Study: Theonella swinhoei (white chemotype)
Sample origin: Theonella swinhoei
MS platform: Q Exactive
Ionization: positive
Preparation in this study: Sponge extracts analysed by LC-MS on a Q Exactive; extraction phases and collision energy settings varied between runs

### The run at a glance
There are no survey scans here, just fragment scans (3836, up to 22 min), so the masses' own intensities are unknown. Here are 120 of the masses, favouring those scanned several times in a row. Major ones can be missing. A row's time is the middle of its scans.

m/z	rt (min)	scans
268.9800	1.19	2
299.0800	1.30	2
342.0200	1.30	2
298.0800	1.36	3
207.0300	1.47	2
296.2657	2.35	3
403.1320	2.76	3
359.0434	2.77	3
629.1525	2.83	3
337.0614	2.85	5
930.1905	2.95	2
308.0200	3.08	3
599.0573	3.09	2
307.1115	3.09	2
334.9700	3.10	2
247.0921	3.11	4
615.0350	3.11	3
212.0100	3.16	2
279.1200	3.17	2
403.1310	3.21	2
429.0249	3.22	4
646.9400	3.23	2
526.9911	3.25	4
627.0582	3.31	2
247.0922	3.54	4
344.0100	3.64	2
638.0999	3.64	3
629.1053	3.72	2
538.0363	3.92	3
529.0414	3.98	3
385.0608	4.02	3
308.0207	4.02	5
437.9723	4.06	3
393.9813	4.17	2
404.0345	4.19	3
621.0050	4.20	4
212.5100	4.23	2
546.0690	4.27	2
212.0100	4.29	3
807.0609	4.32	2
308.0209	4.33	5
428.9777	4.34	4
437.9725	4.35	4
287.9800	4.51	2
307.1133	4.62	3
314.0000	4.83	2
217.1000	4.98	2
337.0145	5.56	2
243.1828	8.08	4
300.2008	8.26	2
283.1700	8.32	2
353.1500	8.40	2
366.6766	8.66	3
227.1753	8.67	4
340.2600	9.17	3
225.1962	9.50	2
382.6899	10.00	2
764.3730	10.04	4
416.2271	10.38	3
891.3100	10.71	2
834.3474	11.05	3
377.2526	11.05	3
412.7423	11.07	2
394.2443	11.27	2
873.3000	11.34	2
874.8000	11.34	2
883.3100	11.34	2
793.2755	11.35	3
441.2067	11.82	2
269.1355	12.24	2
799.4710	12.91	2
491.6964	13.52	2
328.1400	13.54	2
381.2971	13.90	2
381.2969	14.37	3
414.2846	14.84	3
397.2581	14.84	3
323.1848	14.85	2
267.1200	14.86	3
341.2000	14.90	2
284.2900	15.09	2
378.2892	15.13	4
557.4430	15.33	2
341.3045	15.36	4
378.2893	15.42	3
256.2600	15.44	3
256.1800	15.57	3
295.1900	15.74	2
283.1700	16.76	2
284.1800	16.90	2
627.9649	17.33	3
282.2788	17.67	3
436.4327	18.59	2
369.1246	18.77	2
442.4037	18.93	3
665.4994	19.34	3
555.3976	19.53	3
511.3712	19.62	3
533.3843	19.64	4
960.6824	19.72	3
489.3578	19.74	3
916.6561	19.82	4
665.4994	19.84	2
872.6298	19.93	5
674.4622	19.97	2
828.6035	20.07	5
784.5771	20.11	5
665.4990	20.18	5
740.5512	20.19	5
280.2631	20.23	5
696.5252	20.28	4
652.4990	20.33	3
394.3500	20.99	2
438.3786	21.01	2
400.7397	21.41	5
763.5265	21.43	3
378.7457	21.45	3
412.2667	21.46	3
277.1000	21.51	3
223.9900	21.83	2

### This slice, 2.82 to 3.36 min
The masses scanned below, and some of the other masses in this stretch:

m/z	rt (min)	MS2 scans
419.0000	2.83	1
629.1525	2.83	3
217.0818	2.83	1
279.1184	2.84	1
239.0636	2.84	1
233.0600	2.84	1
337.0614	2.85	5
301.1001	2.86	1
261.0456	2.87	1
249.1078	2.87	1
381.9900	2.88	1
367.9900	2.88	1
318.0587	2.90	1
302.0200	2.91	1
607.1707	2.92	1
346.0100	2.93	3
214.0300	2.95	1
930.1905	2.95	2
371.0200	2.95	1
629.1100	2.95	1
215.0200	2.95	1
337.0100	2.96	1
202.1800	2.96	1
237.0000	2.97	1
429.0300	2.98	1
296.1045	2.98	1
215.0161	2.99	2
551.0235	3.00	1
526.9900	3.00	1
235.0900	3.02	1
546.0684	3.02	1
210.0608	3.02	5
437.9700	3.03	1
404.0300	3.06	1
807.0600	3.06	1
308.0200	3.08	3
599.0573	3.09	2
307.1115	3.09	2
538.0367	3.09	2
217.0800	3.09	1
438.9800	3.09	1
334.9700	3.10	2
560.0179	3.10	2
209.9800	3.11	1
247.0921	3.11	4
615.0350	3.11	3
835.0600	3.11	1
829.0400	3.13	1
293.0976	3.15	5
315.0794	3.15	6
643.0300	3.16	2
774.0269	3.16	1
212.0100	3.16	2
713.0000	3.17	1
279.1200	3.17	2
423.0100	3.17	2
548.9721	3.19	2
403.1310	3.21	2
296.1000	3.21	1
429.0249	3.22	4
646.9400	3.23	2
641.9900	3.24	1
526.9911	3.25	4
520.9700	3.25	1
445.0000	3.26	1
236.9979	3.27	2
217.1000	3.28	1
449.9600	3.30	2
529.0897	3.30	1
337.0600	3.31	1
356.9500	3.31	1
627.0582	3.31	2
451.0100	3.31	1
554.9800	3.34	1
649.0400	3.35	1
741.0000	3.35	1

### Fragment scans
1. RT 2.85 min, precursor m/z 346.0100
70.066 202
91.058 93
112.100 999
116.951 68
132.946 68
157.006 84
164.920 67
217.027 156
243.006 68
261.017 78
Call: By mass alone: 70.066 C4H8N+.

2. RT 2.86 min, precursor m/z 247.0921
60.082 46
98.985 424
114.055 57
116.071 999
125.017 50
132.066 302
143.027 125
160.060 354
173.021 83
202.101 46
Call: Ion formula probably C9H15N2O6+. Confidence 0.76. Likely class: Carboxylic acids and derivatives.
Annotated peaks: 60.082 = C3H10N+; 114.055 = C5H8NO2+; 116.071 = C5H10NO2+; 132.066 = C5H10NO3+; 160.060 = C6H10NO4+; 173.021 = C5H5N2O5+

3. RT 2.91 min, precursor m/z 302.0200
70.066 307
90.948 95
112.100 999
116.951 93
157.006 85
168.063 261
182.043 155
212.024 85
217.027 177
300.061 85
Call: By mass alone: 70.066 C4H8N+.

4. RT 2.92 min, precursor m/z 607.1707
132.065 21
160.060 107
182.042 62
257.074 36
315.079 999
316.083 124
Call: Composition C20H32N4NaO16+; not identified further. Confidence 0.97. Likely class: Carboxylic acids and derivatives.
Annotated peaks: 160.060 = C6H10NO4+; 315.079 = C7H15N4O10+

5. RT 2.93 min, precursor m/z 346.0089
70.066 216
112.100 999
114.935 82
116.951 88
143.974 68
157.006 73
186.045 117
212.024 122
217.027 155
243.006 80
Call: Probably not a sample metabolite as such: iron adduct ion, FeC10H14N2O8+. Confidence 0.84.

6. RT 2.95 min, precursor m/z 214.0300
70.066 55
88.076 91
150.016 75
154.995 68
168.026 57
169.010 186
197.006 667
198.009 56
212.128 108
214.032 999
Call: Precursor loses NH3 to 197.006, CH3NO to 169.010.

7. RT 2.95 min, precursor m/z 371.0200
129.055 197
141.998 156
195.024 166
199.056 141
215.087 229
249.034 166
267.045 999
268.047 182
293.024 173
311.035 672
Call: By mass alone: 129.055 C6H9O3+.

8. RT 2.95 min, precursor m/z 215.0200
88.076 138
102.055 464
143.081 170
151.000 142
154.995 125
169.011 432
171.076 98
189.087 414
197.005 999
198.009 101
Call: Unassigned.

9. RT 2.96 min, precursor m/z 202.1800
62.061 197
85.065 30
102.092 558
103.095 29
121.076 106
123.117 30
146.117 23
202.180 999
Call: Level 2: 4-Hydroxy-1-(2-hydroxyethyl)-2,2,6,6-tetramethylpiperidine | C11H23NO2 | [M+H]+ | CC1(C)CC(O)CC(C)(C)N1CCO.
Annotated peaks: 62.061 = C2H8NO+; 85.065 = C5H9O+; 102.092 = C5H12NO+; 123.117 = C9H15+; 146.117 = C7H16NO2+; 202.180 = C11H24NO2+ (precursor)

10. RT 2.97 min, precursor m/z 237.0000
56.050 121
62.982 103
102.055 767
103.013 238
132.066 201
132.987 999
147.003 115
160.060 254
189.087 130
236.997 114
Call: No confident match or formula.

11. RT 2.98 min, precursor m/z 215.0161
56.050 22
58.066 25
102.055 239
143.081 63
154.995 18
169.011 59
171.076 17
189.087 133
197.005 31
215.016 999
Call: Composition C6H8NaO7+; not identified further. Another ion of the same compound would help confirm this.

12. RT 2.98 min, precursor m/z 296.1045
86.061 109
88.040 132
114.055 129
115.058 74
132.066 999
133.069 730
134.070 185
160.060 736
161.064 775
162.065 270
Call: By mass alone: 132.066 C5H10NO3+, 114.055 C5H8NO2+, 88.040 C3H6NO2+, 86.061 C4H8NO+.

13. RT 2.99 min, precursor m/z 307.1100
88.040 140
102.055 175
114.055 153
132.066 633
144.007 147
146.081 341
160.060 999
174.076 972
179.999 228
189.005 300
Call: By mass alone: 132.066 C5H10NO3+, 114.055 C5H8NO2+, 102.055 C4H8NO2+, 88.040 C3H6NO2+.

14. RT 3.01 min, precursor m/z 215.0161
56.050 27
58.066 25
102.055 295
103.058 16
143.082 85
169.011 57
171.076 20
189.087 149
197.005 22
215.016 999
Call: Composition C6H8NaO7+; not identified further. Another ion of the same compound would help confirm this.

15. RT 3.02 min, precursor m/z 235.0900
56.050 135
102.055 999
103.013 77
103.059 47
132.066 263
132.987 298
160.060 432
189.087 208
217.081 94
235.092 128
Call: Not annotated.

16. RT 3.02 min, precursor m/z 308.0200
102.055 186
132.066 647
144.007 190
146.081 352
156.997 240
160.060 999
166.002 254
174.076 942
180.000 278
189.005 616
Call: By mass alone: 102.055 C4H8NO2+.

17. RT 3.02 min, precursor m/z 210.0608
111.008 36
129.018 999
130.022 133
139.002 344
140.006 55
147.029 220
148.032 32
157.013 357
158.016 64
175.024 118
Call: Level 2: Citric acid | C6H8O7 | [M+NH4]+ | C(C(=O)O)C(O)(CC(=O)O)C(=O)O. Belongs to Organic acids and derivatives / Carboxylic acids and derivatives.
Annotated peaks: 111.008 = C5H3O3+; 129.018 = C5H5O4+; 147.029 = C5H7O5+; 157.013 = C6H5O5+; 175.024 = C6H7O6+

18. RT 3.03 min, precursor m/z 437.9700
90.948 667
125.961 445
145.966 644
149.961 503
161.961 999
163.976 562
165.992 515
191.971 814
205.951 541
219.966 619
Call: Likely inorganic or metal-containing ion. Confidence 0.80.

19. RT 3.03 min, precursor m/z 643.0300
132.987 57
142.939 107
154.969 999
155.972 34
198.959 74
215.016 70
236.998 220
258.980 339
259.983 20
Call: Likely inorganic or metal-containing ion. Confidence 0.80.

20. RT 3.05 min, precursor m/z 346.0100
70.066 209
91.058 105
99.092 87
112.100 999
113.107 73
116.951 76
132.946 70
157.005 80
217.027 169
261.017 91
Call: Probably not a sample metabolite as such: iron adduct ion, FeC10H14N2O8+. A better scan would help confirm this. Confidence 0.69.

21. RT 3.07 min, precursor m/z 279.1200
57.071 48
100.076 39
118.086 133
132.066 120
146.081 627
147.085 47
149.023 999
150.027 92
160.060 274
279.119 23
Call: By mass alone: 132.066 C5H10NO3+, 118.086 C5H12NO2+.

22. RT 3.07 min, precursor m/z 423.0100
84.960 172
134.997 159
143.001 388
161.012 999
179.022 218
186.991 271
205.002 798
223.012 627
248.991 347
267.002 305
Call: Likely metal adduct ion. Confidence 0.62.

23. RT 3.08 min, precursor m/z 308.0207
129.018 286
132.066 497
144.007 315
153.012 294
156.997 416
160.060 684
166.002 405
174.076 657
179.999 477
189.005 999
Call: Unknown.

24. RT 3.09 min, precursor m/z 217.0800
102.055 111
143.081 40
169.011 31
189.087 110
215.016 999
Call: Precursor loses CO to 189.087. By mass alone: 102.055 C4H8NO2+.

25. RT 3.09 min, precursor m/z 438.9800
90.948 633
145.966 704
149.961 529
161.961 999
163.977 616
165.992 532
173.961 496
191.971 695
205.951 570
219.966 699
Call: Likely inorganic or metal-containing ion. Confidence 0.80.

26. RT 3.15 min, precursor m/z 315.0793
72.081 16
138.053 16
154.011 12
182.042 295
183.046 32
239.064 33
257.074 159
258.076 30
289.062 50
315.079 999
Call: [M+Na]+ of C10H16N2O8, probably EDTA, O=C(O)CN(CCN(CC(=O)O)CC(=O)O)CC(=O)O. Confidence 0.88. Likely class: Carboxylic acids and derivatives. Another ion of the same compound would help confirm this.
Annotated peaks: 72.081 = C4H10N+; 138.053 = C5H9NNaO2+; 154.011 = C4H5NNaO4+; 182.042 = C6H9NNaO4+; 315.079 = C10H16N2NaO8+ (precursor)

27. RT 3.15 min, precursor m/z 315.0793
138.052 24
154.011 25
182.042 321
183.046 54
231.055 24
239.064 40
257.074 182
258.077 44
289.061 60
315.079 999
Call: Best structure, with high confidence: EDTA, O=C(O)CN(CCN(CC(=O)O)CC(=O)O)CC(=O)O (C10H16N2O8, [M+Na]+). Confidence 0.90. Likely class: Carboxylic acids and derivatives.
Annotated peaks: 138.052 = C5H9NNaO2+; 154.011 = C4H5NNaO4+; 182.042 = C6H9NNaO4+; 315.079 = C10H16N2NaO8+ (precursor)
Possible structures for C10H16N2O8 [M+Na]+ (probability): EDTA, O=C(O)CN(CCN(CC(=O)O)CC(=O)O)CC(=O)O: 90%; none of these: 10%

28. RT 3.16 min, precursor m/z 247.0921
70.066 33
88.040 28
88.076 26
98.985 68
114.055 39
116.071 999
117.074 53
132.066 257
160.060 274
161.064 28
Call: Ion formula probably C9H15N2O6+. Confidence 0.76. Likely class: Carboxylic acids and derivatives.
Annotated peaks: 116.071 = C5H10NO2+; 132.066 = C5H10NO3+; 160.060 = C6H10NO4+

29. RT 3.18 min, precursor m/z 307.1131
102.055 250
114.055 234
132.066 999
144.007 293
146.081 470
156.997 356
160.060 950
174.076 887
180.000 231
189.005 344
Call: Ion C11H19N2O8+, likely [M+H]+ of C11H18N2O8; structure open. Confidence 0.92. Likely class: Carboxylic acids and derivatives.
Annotated peaks: 102.055 = C4H8NO2+; 114.055 = C5H8NO2+; 132.066 = C5H10NO3+; 146.081 = C6H12NO3+; 160.060 = C6H10NO4+; 174.076 = C7H12NO4+
Possible structures for C11H18N2O8 [M+H]+ (probability): CC(C(=O)O)N(CCN(CC(=O)O)CC(=O)O)CC(=O)O: 14%; COC(=O)CN(CCN(CC(=O)O)CC(=O)O)CC(=O)O (in silico): 4%; CC(CN(CC(=O)O)CC(=O)O)N(CC(=O)O)CC(=O)O: 3%; none of these: 79%

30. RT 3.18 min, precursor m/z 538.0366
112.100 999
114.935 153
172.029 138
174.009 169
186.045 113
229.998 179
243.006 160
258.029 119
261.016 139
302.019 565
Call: Unassigned.

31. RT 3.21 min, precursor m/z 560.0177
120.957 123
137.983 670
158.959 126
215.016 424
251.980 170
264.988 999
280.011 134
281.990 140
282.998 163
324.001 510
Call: No annotation.

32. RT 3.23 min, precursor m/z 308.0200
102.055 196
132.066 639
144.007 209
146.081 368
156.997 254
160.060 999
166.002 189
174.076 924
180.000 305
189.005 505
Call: By mass alone: 102.055 C4H8NO2+.

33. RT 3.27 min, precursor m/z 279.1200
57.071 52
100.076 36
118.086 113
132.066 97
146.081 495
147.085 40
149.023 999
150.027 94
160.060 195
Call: By mass alone: 132.066 C5H10NO3+, 118.086 C5H12NO2+.

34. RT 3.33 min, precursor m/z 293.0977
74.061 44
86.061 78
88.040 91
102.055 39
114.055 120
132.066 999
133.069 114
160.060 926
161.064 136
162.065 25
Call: Neutral formula C10H16N2O8 ([M+H]+); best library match EDTA, SMILES O=C(O)CN(CCN(CC(=O)O)CC(=O)O)CC(=O)O.
Annotated peaks: 74.061 = C3H8NO+; 86.061 = C4H8NO+; 88.040 = C3H6NO2+; 102.055 = C4H8NO2+; 114.055 = C5H8NO2+; 132.066 = C5H10NO3+; 160.060 = C6H10NO4+

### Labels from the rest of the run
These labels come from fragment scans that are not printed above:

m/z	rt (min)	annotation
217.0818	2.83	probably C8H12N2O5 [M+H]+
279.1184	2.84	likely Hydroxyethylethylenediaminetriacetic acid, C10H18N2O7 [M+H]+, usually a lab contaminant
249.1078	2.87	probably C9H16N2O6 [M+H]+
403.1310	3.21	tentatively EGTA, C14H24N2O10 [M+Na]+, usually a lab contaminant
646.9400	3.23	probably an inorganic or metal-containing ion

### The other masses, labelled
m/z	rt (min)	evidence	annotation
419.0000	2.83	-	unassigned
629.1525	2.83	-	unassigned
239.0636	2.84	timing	probably [M+Na]+ of the molecule that gives 217.0818 (C8H12N2O5)
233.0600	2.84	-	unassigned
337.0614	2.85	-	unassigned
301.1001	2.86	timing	probably [M+Na]+ of the molecule that gives 279.1184 (likely Hydroxyethylethylenediaminetriacetic acid), usually a lab contaminant
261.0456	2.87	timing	probably [M+2Na-H]+ of the molecule that gives 217.0818 (C8H12N2O5)
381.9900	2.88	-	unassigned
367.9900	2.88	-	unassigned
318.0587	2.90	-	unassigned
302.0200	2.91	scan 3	unassigned
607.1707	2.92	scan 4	C20H32N4NaO16+
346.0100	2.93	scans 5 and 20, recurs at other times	probably an iron adduct ion (perhaps background, or a peak's tail)
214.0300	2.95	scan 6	unassigned
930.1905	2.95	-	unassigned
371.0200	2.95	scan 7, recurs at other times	unassigned (perhaps background, or a peak's tail)
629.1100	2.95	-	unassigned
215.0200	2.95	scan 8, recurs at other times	unassigned (perhaps background, or a peak's tail)
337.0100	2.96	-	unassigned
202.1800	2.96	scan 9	putatively 4-Hydroxy-1-(2-hydroxyethyl)-2,2,6,6-tetramethylpiperidine, C11H23NO2 [M+H]+, usually a lab contaminant
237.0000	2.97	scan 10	unassigned
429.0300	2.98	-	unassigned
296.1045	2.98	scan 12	unassigned
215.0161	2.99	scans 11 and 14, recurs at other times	probably C6H8NaO7+ (perhaps background, or a peak's tail)
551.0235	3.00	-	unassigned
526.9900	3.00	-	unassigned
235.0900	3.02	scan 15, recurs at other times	unassigned (perhaps background, or a peak's tail)
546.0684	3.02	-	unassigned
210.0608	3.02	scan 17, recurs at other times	putatively Citric acid, C6H8O7 [M+NH4]+ (perhaps background, or a peak's tail)
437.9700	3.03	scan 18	probably an inorganic or metal-containing ion
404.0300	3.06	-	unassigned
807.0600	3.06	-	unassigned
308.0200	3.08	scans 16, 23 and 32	unassigned
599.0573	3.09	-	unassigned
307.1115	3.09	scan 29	probably C11H18N2O8 [M+H]+
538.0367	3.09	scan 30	unassigned
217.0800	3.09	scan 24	unassigned
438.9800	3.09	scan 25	probably an inorganic or metal-containing ion
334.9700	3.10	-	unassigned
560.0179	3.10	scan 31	unassigned
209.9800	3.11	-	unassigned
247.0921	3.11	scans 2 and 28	tentatively C9H15N2O6+
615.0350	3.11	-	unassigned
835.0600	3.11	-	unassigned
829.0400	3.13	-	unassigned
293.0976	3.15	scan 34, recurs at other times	putatively EDTA, C10H16N2O8 [M+H]+, usually a lab contaminant (perhaps background, or a peak's tail)
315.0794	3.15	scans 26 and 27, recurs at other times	likely EDTA, C10H16N2O8 [M+Na]+, usually a lab contaminant (perhaps background, or a peak's tail)
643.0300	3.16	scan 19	probably an inorganic or metal-containing ion
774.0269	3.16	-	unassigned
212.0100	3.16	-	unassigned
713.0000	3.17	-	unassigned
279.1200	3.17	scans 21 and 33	unassigned
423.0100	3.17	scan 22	probably a metal adduct ion
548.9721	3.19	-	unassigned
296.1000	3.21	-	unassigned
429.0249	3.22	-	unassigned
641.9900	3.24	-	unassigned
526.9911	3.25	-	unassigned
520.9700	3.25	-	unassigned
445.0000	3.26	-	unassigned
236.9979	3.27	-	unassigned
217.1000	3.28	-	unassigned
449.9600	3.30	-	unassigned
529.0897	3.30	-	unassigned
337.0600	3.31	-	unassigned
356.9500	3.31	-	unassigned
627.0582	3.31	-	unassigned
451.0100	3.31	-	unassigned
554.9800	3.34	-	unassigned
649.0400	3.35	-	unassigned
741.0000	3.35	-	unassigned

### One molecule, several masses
- At 2.83 min, 3 masses probably come from one molecule, C8H12N2O5: 217.0818 [M+H]+, 239.0636 [M+Na]+ and 261.0456 [M+2Na-H]+.
- At 2.84 min, 2 masses probably come from one molecule, likely Hydroxyethylethylenediaminetriacetic acid (C10H18N2O7), usually a lab contaminant: 279.1184 [M+H]+ and 301.1001 [M+Na]+.